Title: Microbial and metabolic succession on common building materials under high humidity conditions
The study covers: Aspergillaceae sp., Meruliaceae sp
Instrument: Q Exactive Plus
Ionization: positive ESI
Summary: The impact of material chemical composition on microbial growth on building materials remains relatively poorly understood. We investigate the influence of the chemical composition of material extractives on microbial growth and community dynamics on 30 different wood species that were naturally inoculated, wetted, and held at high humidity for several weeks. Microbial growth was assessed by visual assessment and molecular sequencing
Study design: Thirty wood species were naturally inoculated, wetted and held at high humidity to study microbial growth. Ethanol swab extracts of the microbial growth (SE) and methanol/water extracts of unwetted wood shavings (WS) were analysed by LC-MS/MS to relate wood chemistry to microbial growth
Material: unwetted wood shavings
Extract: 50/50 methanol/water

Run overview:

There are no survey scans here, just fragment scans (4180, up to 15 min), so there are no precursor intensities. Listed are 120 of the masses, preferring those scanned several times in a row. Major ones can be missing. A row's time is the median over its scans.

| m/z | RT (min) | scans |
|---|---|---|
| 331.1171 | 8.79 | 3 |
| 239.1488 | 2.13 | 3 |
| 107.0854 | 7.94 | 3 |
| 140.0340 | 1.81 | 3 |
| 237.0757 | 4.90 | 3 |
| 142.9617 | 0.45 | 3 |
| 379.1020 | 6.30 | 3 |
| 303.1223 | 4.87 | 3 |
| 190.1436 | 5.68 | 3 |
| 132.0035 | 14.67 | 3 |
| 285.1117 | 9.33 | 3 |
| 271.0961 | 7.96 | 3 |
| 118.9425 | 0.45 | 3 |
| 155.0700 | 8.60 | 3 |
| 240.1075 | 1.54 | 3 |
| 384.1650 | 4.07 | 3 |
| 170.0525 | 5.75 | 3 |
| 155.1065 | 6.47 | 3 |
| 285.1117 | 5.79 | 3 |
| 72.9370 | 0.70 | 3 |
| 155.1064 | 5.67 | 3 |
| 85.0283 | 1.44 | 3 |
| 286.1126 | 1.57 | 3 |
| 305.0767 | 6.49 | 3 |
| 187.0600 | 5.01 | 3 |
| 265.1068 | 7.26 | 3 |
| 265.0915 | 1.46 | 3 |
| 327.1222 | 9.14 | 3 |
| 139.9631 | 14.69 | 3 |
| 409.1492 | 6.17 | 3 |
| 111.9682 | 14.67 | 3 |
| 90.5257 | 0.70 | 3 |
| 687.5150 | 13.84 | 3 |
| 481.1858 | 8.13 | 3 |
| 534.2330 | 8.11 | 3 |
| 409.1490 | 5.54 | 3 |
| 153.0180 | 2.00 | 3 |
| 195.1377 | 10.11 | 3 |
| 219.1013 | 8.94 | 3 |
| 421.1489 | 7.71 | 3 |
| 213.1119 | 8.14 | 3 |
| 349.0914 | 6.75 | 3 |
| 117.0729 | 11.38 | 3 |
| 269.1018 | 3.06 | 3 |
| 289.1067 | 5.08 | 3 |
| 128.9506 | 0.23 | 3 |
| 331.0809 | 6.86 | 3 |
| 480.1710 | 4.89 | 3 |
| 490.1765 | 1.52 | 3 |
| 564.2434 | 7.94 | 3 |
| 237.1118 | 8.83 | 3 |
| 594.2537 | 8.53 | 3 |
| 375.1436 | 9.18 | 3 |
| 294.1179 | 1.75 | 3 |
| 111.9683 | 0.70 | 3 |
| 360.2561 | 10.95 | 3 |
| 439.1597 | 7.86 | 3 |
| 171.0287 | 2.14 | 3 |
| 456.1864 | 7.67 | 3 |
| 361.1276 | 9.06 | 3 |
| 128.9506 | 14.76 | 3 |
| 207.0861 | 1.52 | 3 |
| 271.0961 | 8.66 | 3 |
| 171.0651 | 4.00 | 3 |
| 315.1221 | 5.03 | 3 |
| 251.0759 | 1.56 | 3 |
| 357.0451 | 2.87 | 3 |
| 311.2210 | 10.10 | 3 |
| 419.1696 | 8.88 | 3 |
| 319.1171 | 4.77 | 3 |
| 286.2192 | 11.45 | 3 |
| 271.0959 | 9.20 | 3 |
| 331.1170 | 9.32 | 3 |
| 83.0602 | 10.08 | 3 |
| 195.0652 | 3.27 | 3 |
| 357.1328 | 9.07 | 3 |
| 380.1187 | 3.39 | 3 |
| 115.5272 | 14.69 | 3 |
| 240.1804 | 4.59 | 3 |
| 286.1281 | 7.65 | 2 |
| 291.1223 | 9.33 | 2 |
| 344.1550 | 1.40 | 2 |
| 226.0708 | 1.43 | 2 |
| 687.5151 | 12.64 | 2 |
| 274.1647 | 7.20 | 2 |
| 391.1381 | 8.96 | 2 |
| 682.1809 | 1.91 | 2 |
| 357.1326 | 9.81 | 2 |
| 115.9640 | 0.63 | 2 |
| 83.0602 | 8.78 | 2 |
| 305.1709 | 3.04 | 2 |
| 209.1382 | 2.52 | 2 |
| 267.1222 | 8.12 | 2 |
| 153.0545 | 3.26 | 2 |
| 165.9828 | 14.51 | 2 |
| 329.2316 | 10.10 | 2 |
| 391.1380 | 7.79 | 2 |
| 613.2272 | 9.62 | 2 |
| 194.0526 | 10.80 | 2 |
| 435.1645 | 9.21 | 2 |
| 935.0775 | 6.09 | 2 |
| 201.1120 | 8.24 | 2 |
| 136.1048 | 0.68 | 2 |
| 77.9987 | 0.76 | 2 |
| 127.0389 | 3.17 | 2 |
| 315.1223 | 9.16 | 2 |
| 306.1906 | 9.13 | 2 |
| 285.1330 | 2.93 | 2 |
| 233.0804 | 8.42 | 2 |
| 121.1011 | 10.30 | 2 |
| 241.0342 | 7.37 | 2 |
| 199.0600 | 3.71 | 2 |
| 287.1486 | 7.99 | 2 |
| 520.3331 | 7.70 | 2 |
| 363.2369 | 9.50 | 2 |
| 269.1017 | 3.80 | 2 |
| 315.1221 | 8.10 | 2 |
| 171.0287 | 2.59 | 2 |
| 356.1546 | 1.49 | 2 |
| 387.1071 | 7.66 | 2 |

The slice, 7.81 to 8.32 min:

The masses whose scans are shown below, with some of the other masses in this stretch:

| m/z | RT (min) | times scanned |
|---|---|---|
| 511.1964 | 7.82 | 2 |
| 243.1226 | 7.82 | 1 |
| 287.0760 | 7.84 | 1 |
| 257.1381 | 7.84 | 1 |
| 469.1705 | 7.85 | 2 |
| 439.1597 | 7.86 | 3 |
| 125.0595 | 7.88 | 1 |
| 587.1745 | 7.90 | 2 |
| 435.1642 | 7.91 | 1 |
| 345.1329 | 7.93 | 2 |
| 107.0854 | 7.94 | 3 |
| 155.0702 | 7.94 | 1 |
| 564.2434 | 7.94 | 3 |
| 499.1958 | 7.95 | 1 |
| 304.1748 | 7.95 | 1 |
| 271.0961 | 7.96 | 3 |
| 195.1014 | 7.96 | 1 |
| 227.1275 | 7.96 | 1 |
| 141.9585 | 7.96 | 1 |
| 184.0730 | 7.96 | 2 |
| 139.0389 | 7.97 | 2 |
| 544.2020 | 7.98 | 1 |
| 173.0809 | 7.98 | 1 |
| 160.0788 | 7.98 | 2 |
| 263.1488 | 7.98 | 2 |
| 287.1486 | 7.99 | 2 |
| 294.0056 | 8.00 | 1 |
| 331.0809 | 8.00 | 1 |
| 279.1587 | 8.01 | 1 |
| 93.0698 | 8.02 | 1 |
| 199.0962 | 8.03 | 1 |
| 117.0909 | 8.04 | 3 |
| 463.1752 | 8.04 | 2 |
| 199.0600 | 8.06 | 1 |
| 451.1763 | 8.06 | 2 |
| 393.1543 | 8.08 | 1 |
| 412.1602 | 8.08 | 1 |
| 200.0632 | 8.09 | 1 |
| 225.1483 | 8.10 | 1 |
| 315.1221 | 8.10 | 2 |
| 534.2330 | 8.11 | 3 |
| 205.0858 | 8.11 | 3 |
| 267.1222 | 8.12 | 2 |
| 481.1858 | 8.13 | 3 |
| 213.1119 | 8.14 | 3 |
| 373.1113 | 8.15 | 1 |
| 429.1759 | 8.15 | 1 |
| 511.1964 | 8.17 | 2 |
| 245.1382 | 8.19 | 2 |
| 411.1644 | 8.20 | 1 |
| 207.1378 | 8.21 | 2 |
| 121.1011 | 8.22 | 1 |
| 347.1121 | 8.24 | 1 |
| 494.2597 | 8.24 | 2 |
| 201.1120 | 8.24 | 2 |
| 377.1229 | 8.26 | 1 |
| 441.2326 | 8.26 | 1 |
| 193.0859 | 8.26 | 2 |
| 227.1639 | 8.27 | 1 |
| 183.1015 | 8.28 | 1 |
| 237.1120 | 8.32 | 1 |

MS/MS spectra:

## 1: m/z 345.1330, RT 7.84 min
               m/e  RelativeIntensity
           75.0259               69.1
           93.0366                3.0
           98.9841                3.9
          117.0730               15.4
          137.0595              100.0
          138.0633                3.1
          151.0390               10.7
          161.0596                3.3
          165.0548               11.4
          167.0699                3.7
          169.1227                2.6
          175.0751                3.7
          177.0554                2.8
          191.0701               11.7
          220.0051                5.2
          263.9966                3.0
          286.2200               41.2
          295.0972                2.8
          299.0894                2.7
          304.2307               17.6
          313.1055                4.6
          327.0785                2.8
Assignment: Likely formula C19H20O6 ([M+H]+, ion C19H21O6+). Some main peaks are unassigned, so the spectrum may be mixed.

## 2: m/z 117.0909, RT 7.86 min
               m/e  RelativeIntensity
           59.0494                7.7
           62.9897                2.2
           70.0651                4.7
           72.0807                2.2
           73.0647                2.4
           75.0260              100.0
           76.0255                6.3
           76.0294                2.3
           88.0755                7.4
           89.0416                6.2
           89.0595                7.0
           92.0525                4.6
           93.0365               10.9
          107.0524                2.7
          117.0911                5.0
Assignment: Ion formula C6H13O2+; adduct and structure open. A better scan would help confirm this. Some main peaks are unassigned, so the spectrum may be mixed.

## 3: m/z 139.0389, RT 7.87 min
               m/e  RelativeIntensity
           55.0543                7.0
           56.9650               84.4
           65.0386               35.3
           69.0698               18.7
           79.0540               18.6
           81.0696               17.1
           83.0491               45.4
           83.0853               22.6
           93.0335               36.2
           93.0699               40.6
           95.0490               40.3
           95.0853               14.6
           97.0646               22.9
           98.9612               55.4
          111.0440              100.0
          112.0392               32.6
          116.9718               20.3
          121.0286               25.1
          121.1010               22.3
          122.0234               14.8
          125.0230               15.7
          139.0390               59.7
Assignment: Ion formula C7H7O3+; adduct and structure open.

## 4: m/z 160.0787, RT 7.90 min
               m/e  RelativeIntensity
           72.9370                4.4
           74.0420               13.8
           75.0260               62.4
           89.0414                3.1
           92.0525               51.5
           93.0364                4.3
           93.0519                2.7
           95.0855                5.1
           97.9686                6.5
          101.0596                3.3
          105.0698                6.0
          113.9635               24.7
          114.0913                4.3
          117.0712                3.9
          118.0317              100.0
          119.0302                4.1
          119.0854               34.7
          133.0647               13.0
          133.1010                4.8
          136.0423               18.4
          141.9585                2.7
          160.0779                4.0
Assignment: Losses from the precursor: C3H6 to 118.0317. Formula candidates: C7H14NOS+ 0.54. If C7H14NOS+: assigned product ions: 118.0317 C4H8NOS+, 114.0913 C6H12NO+, 95.0855 C7H11+, 93.0364 C3H9OS+, 92.0525 C3H10NS+, 75.0260 C3H7S+. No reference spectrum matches.

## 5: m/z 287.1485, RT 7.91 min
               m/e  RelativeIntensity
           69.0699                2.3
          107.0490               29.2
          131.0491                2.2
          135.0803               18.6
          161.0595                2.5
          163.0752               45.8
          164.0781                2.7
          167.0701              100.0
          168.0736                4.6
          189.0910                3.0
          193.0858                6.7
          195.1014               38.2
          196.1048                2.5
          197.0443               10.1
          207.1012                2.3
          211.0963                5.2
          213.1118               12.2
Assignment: [M+H]+ of C14H22O6; best candidate, uncertain: COc1cc(CCCO)cc(OC)c1OC(CO)CO. Confidence 0.67.
Assigned peaks: m/z 107.0490 C7H7O+ (C7H16O5 lost); m/z 135.0803 C9H11O+ (C5H12O5 lost); m/z 167.0701 C9H11O3+ (C5H12O3 lost); m/z 193.0858 C11H13O3+; m/z 195.1014 C11H15O3+ (C3H8O3 lost); m/z 211.0963 C11H15O4+ (C3H8O2 lost); m/z 213.1118 C11H17O4+ (C3H6O2 lost)
Structure candidates for C14H22O6 [M+H]+, most likely first: COc1cc(CCCO)cc(OC)c1OC(CO)CO: 67%; not listed: 33%

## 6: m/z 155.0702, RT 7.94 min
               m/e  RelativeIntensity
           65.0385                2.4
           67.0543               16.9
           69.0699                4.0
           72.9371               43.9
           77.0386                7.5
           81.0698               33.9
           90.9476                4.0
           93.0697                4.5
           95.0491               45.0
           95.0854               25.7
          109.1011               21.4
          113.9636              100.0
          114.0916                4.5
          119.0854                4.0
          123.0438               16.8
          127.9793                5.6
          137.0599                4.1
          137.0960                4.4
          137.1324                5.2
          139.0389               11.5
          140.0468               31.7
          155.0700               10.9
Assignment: Likely formula C8H10O3 ([M+H]+, ion C8H11O3+). Confidence 0.96.
Assigned peaks: m/z 67.0543 C5H7+ (C3H4O3 lost); m/z 69.0699 C5H9+ (C3H2O3 lost); m/z 77.0386 C6H5+ (C2H6O3 lost); m/z 81.0698 C6H9+ (C2H2O3 lost); m/z 93.0697 C7H9+ (CH2O3 lost); m/z 95.0491 C6H7O+ (C2H4O2 lost); m/z 123.0438 C7H7O2+ (CH4O lost); m/z 137.0599 C8H9O2+ (H2O lost); m/z 139.0389 C7H7O3+ (CH4 lost); m/z 140.0468 C7H8O3+•; m/z 155.0700 precursor
Structure candidates for C8H10O3 [M+H]+, most likely first: Syringol, COc1cccc(OC)c1O: 43%; not listed: 57%

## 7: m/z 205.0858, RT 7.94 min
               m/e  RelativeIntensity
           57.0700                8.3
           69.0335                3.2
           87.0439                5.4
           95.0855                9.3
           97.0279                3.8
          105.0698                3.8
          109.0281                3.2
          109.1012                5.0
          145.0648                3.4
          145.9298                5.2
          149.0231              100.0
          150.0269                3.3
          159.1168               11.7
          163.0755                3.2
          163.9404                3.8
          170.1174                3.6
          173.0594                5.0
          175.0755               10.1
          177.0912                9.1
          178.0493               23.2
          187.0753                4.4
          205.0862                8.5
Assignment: Ion formula C12H13O3+; adduct and structure open. A better scan would help confirm this. Confidence 0.98.
Assigned peaks: m/z 57.0700 C4H9+ (C8H4O3 lost); m/z 87.0439 C4H7O2+ (C8H6O lost); m/z 149.0231 C8H5O3+ (C4H8 lost); m/z 173.0594 C11H9O2+ (CH4O lost); m/z 175.0755 C11H11O2+ (CH2O lost); m/z 177.0912 C11H13O2+ (CO lost); m/z 187.0753 C12H11O2+ (H2O lost); m/z 205.0862 precursor

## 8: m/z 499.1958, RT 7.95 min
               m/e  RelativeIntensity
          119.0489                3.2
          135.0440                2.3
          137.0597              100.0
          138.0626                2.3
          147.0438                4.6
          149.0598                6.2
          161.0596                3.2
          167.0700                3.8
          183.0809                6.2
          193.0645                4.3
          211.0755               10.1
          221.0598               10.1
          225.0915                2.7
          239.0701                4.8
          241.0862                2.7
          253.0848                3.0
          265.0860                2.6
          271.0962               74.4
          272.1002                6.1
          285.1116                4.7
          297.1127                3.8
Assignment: Best ion formula, uncertain: C27H31O9+. This ion alone may not settle the call. Confidence 0.80.
Assigned peaks: m/z 137.0597 C8H9O2+; m/z 147.0438 C9H7O2+; m/z 149.0598 C9H9O2+; m/z 183.0809 C13H11O+; m/z 193.0645 C14H9O+; m/z 211.0755 C14H11O2+; m/z 221.0598 C15H9O2+; m/z 239.0701 C15H11O3+; m/z 271.0962 C16H15O4+; m/z 285.1116 C17H17O4+

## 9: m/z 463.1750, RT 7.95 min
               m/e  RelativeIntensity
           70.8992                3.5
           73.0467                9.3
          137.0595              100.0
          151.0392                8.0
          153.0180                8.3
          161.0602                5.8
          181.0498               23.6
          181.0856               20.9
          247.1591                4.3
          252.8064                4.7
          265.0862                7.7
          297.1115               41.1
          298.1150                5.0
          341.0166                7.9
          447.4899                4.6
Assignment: Best ion formula, uncertain: C27H27O7+. This ion alone may not settle the call. Confidence 0.84.
Assigned peaks: m/z 137.0595 C8H9O2+; m/z 151.0392 C8H7O3+; m/z 153.0180 C7H5O4+; m/z 161.0602 C10H9O2+; m/z 181.0498 C9H9O4+; m/z 181.0856 C10H13O3+; m/z 265.0862 C17H13O3+ (C10H14O4 lost); m/z 297.1115 C18H17O4+ (C9H10O3 lost)

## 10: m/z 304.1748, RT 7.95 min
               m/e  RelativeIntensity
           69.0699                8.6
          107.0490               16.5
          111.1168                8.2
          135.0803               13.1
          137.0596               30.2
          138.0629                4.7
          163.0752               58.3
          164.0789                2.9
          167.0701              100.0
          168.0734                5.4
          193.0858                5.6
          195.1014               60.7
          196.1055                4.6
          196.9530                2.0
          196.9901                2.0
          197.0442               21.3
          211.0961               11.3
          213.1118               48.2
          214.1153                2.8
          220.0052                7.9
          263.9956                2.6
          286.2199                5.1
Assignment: Comes out with scan 5, and together they fit one molecule, C14H22O6, as [M+H]+ there and [M+NH4]+ here. So this ion is probably C14H26NO6+.
Assigned peaks: m/z 69.0699 C5H9+; m/z 107.0490 C7H7O+; m/z 111.1168 C8H15+ (C6H11NO6 lost); m/z 135.0803 C9H11O+; m/z 137.0596 C8H9O2+; m/z 163.0752 C10H11O2+; m/z 167.0701 C9H11O3+; m/z 193.0858 C11H13O3+; m/z 195.1014 C11H15O3+; m/z 211.0961 C11H15O4+; m/z 213.1118 C11H17O4+ (C3H9NO2 lost)

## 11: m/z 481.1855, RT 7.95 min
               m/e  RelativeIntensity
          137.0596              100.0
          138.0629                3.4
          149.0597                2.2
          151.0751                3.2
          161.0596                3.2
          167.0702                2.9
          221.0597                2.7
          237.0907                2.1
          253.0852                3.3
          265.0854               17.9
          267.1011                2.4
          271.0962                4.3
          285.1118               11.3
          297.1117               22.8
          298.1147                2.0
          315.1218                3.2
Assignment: Best ion formula, uncertain: C27H29O8+. Confidence 0.86.
Assigned peaks: m/z 137.0596 C8H9O2+; m/z 265.0854 C17H13O3+; m/z 271.0962 C16H15O4+; m/z 285.1118 C17H17O4+ (C10H12O4 lost); m/z 297.1117 C18H17O4+ (C9H12O4 lost)

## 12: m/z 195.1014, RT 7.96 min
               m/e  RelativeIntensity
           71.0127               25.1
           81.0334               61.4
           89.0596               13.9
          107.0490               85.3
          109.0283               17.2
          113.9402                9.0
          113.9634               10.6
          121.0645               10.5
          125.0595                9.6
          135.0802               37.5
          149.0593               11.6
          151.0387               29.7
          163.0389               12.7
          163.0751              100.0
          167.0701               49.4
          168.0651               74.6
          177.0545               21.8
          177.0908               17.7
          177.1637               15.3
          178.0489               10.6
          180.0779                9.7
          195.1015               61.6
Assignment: Tentatively 2,6-Dimethoxy-4-(1-propenyl)phenol, CC=Cc1cc(OC)c(O)c(OC)c1 or a related isomer (C11H14O3, [M+H]+). Confidence 0.51.
Assigned peaks: m/z 71.0127 C3H3O2+ (C8H12O lost); m/z 81.0334 C5H5O+ (C6H10O2 lost); m/z 107.0490 C7H7O+ (C4H8O2 lost); m/z 109.0283 C6H5O2+ (C5H10O lost); m/z 121.0645 C8H9O+ (C3H6O2 lost); m/z 125.0595 C7H9O2+ (C4H6O lost); m/z 135.0802 C9H11O+ (C2H4O2 lost); m/z 149.0593 C9H9O2+ (C2H6O lost); m/z 151.0387 C8H7O3+ (C3H8 lost); m/z 163.0751 C10H11O2+ (CH4O lost); m/z 167.0701 C9H11O3+ (C2H4 lost); m/z 177.0908 C11H13O2+ (H2O lost); m/z 195.1015 precursor
Structure candidates for C11H14O3 [M+H]+, most likely first: 2,6-Dimethoxy-4-(1-propenyl)phenol, CC=Cc1cc(OC)c(O)c(OC)c1: 36%; 2,4-dimethoxy-6-[(E)-prop-1-enyl]phenol, CC=Cc1cc(OC)cc(OC)c1O: 5%; not listed: 59%

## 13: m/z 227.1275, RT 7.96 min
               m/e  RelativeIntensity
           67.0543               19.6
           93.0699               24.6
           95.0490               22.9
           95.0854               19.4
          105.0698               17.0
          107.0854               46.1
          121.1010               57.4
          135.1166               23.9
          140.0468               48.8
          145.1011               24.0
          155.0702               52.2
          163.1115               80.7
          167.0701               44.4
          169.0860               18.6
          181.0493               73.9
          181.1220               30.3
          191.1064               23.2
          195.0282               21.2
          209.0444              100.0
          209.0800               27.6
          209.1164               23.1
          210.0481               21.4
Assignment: Likely formula C12H18O4 ([M+H]+, ion C12H19O4+). Confidence 0.95.
Assigned peaks: m/z 67.0543 C5H7+ (C7H12O4 lost); m/z 93.0699 C7H9+ (C5H10O4 lost); m/z 95.0490 C6H7O+ (C6H12O3 lost); m/z 95.0854 C7H11+ (C5H8O4 lost); m/z 105.0698 C8H9+ (C4H10O4 lost); m/z 107.0854 C8H11+ (C4H8O4 lost); m/z 121.1010 C9H13+ (C3H6O4 lost); m/z 135.1166 C10H15+ (C2H4O4 lost); m/z 140.0468 C7H8O3+•; m/z 145.1011 C11H13+; m/z 155.0702 C8H11O3+ (C4H8O lost); m/z 163.1115 C11H15O+ (CH2O2 + H2O lost); m/z 167.0701 C9H11O3+ (C3H8O lost); m/z 169.0860 C9H13O3+ (C3H6O lost); m/z 181.1220 C11H17O2+ (CH2O2 lost); m/z 191.1064 C12H15O2+ (2 H2O lost); m/z 209.1164 C12H17O3+ (H2O lost)

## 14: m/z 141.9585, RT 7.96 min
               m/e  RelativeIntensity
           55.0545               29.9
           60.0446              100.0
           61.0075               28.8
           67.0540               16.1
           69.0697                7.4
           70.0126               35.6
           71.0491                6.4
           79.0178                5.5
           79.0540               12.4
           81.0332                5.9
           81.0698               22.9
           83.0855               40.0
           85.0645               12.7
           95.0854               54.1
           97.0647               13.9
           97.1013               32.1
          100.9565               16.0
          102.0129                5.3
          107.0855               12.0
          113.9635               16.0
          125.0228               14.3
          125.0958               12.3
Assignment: Likely iron adduct ion: FeC3H4NO2+. A better scan would help confirm this. Confidence 0.95.

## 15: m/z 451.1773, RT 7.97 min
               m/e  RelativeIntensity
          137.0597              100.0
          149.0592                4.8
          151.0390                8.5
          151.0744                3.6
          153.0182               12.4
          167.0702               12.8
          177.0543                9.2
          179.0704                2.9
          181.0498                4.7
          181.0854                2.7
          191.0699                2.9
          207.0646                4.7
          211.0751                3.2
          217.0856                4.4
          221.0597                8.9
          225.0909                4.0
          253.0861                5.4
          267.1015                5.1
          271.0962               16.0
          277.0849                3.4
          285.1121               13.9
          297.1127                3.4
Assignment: Likely formula C26H26O7 ([M+H]+, ion C26H27O7+). Confidence 0.82.
Assigned peaks: m/z 137.0597 C8H9O2+; m/z 149.0592 C9H9O2+; m/z 151.0390 C8H7O3+; m/z 153.0182 C7H5O4+; m/z 167.0702 C9H11O3+; m/z 177.0543 C10H9O3+; m/z 181.0498 C9H9O4+; m/z 207.0646 C11H11O4+; m/z 217.0856 C13H13O3+; m/z 221.0597 C15H9O2+; m/z 253.0861 C16H13O3+ (C10H14O4 lost); m/z 267.1015 C17H15O3+ (C9H12O4 lost); m/z 271.0962 C16H15O4+ (C10H12O3 lost); m/z 285.1121 C17H17O4+ (C9H10O3 lost)
Structure candidates for C26H26O7 [M+H]+, most likely first: COc1cc(C2Oc3cc(OCCO)c4c(c3CC2O)CCc2cc(O)ccc2-4)ccc1O: 38%; not listed: 62%

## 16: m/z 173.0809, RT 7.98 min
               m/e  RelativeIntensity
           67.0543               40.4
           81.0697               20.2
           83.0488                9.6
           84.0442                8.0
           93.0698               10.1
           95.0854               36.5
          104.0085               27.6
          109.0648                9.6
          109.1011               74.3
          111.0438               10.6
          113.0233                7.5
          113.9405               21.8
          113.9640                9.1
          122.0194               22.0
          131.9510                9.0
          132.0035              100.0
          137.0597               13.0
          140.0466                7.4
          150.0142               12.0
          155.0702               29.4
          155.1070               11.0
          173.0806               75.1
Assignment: Best ion formula, uncertain: C8H13O4+. This ion alone may not settle the call.

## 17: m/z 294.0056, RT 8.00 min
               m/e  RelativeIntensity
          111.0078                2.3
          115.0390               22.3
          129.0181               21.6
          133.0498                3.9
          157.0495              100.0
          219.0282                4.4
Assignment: No confident formula. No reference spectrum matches.

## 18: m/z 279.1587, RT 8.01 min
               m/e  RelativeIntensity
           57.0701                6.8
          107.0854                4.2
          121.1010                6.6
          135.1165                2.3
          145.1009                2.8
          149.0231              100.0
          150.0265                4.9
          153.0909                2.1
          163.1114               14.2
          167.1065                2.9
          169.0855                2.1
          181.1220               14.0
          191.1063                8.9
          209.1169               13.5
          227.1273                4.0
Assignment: Tentatively Dibutyl phthalate, CCCCOC(=O)c1ccccc1C(=O)OCCCC or a related isomer (C16H22O4, [M+H]+). Confidence 0.50.
Assigned peaks: m/z 57.0701 C4H9+; m/z 107.0854 C8H11+ (C8H12O4 lost); m/z 121.1010 C9H13+ (C7H10O4 lost); m/z 149.0231 C8H5O3+ (C8H18O lost); m/z 163.1114 C11H15O+ (C5H8O3 lost); m/z 181.1220 C11H17O2+ (C5H6O2 lost); m/z 191.1063 C12H15O2+ (C4H8O2 lost); m/z 209.1169 C12H17O3+ (C4H6O lost)

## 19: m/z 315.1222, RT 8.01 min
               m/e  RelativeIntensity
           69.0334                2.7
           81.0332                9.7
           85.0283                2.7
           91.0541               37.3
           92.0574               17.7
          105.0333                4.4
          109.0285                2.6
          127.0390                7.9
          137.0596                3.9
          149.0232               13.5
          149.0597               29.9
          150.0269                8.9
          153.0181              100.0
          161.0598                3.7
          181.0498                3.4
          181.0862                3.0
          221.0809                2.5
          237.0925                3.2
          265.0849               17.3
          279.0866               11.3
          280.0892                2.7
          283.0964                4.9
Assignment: Likely formula C18H18O5 ([M+H]+, ion C18H19O5+). Confidence 0.85.
Assigned peaks: m/z 81.0332 C5H5O+; m/z 91.0541 C7H7+; m/z 105.0333 C7H5O+; m/z 127.0390 C6H7O3+ (C12H12O2 lost); m/z 149.0232 C8H5O3+ (C10H14O2 lost); m/z 149.0597 C9H9O2+ (C9H10O3 lost); m/z 153.0181 C7H5O4+ (C11H14O lost); m/z 265.0849 C17H13O3+; m/z 283.0964 C17H15O4+ (CH4O lost)

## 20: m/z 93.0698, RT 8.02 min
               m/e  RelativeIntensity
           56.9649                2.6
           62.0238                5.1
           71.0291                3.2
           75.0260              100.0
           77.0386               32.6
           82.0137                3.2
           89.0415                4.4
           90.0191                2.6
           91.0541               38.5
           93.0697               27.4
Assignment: Ion formula C7H9+; adduct and structure open.

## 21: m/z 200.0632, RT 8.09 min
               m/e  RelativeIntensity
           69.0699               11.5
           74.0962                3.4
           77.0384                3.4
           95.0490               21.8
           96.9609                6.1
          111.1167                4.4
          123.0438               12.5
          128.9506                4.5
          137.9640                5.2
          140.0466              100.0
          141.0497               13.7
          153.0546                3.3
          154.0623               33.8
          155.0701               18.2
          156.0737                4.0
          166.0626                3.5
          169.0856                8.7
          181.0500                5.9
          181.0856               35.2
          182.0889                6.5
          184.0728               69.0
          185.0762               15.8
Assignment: No confident formula. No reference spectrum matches.

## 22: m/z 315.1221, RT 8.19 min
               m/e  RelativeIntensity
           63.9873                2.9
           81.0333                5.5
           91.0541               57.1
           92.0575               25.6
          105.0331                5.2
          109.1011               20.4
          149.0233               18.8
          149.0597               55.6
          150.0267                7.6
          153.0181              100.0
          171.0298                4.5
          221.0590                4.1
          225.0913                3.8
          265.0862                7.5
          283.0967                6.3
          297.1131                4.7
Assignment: Likely formula C18H18O5 ([M+H]+, ion C18H19O5+). Confidence 0.90.
Assigned peaks: m/z 81.0333 C5H5O+; m/z 91.0541 C7H7+; m/z 105.0331 C7H5O+; m/z 109.1011 C8H13+; m/z 149.0233 C8H5O3+ (C10H14O2 lost); m/z 149.0597 C9H9O2+ (C9H10O3 lost); m/z 153.0181 C7H5O4+ (C11H14O lost); m/z 221.0590 C15H9O2+; m/z 265.0862 C17H13O3+; m/z 283.0967 C17H15O4+ (CH4O lost); m/z 297.1131 C18H17O4+ (H2O lost)

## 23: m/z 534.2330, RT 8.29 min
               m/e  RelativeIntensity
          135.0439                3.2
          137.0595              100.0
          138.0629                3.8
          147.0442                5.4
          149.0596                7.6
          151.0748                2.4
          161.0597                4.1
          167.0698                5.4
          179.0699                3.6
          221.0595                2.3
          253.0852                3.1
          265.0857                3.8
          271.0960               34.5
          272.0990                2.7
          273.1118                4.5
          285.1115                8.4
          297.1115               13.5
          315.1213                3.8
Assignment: Likely formula C27H32O10 ([M+NH4]+, ion C27H36NO10+). Confidence 0.98.
Assigned peaks: m/z 137.0595 C8H9O2+; m/z 147.0442 C9H7O2+; m/z 149.0596 C9H9O2+; m/z 161.0597 C10H9O2+; m/z 167.0698 C9H11O3+; m/z 271.0960 C16H15O4+; m/z 273.1118 C16H17O4+; m/z 285.1115 C17H17O4+; m/z 297.1115 C18H17O4+
Structure candidates for C27H32O10 [M+NH4]+, most likely first: COc1cc(C(O)C(CO)Oc2ccc(C(O)C(CO)c3ccc(O)c(OC)c3)cc2OC)ccc1O: 44%; COc1cc(C(O)C(CO)Oc2ccc(C(O)C(CO)Oc3ccccc3OC)cc2OC)ccc1O: 6%; not listed: 50%

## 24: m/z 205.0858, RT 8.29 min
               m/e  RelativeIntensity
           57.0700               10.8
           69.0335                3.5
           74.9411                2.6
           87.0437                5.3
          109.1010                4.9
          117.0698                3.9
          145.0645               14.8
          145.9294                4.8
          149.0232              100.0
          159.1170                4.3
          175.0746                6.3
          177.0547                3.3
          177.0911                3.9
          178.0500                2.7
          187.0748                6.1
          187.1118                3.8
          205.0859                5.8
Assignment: Ion formula C12H13O3+; adduct and structure open. Confidence 1.00.
Assigned peaks: m/z 57.0700 C4H9+ (C8H4O3 lost); m/z 87.0437 C4H7O2+ (C8H6O lost); m/z 145.0645 C10H9O+ (C2H4O2 lost); m/z 149.0232 C8H5O3+ (C4H8 lost); m/z 175.0746 C11H11O2+ (CH2O lost); m/z 187.0748 C12H11O2+ (H2O lost); m/z 205.0859 precursor

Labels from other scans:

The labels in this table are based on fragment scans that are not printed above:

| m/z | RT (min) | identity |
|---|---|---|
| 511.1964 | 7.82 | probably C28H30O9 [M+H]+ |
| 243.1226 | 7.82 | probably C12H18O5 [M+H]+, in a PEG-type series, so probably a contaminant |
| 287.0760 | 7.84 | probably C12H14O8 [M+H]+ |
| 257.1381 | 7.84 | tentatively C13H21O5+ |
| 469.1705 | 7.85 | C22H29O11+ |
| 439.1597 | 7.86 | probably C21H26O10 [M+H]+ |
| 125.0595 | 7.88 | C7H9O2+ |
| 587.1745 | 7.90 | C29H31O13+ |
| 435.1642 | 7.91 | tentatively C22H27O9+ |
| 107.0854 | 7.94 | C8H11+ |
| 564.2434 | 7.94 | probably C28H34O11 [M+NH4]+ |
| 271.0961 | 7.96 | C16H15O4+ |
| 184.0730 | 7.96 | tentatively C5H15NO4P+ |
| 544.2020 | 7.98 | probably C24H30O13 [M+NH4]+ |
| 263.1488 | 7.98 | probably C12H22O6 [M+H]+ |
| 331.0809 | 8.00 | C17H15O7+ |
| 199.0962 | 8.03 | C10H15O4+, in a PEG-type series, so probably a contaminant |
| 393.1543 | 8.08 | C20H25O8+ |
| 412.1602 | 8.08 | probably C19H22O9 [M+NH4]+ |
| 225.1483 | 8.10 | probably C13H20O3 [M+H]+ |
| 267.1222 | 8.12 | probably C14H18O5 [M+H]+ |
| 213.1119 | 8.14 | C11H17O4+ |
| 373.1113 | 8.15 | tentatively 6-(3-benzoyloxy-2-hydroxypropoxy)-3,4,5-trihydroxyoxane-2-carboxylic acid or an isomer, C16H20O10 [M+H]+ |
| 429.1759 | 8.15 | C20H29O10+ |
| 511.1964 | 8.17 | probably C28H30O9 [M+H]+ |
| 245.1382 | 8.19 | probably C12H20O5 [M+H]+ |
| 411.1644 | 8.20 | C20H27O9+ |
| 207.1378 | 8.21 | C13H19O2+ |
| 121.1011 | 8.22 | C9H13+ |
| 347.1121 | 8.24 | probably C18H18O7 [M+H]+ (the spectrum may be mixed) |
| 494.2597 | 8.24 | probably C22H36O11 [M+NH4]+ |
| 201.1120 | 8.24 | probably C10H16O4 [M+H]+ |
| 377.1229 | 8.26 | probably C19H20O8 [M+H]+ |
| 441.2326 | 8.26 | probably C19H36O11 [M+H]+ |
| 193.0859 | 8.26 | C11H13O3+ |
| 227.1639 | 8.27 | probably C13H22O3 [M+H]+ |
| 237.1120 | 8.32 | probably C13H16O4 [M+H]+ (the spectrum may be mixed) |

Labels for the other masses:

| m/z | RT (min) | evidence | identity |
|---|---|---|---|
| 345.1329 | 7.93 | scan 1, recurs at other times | probably C19H20O6 [M+H]+ (the spectrum may be mixed) (perhaps background, or a peak's tail) |
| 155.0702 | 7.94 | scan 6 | probably C8H10O3 [M+H]+, in a PEG-type series, so probably a contaminant |
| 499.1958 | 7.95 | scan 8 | tentatively C27H31O9+ |
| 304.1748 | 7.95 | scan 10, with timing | probably [M+NH4]+ of the molecule that gives 287.1486 (tentatively COc1cc(CCCO)cc(OC)c1OC(CO)CO), though it lies in a PEG-type series |
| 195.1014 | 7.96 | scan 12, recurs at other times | tentatively 2,6-Dimethoxy-4-(1-propenyl)phenol or an isomer, C11H14O3 [M+H]+ (perhaps background, or a peak's tail) |
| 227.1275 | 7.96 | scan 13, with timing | probably [M+H-2H2O]+ of the molecule that gives 263.1488 (C12H22O6) |
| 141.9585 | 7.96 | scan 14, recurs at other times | probably an iron adduct ion (perhaps background, or a peak's tail) |
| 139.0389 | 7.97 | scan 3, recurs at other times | probably C7H7O3+ (perhaps background, or a peak's tail) |
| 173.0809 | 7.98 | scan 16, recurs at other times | tentatively C8H13O4+ (perhaps background, or a peak's tail) |
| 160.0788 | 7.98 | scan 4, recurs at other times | unknown (perhaps background, or a peak's tail) |
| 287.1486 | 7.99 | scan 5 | tentatively COc1cc(CCCO)cc(OC)c1OC(CO)CO, C14H22O6 [M+H]+, though it lies in a PEG-type series |
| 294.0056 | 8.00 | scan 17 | unknown |
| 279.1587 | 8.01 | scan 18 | tentatively Dibutyl phthalate or an isomer, C16H22O4 [M+H]+, usually a lab contaminant |
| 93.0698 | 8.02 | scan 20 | probably C7H9+ |
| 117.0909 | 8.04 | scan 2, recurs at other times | probably C6H13O2+ (the spectrum may be mixed) (perhaps background, or a peak's tail) |
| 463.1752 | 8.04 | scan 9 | tentatively C27H27O7+ |
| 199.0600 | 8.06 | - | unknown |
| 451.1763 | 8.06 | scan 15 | probably C26H26O7 [M+H]+ |
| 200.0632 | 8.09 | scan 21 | unknown |
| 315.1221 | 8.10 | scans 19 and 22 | probably C18H18O5 [M+H]+ |
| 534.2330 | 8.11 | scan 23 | probably C27H32O10 [M+NH4]+ |
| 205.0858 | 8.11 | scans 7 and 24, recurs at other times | probably C12H13O3+ (perhaps background, or a peak's tail) |
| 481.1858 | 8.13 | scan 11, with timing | probably [M+H-2H2O]+ of the molecule that gives 534.2330 (C27H32O10) |
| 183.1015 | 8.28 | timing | probably [M+H-H2O]+ of the molecule that gives 201.1120 (C10H16O4) |

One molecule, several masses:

- At 7.98 min, 2 masses probably come from one molecule, C12H22O6: 263.1488 [M+H]+ and 227.1275 [M+H-2H2O]+.
- At 7.99 min, 2 masses probably come from one molecule, tentatively COc1cc(CCCO)cc(OC)c1OC(CO)CO (C14H22O6), though it lies in a PEG-type series: 287.1486 [M+H]+ and 304.1748 [M+NH4]+.
- At 8.11 min, 2 masses probably come from one molecule, C27H32O10: 534.2330 [M+NH4]+ and 481.1858 [M+H-2H2O]+.
- At 8.24 min, 2 masses probably come from one molecule, C10H16O4: 201.1120 [M+H]+ and 183.1015 [M+H-H2O]+.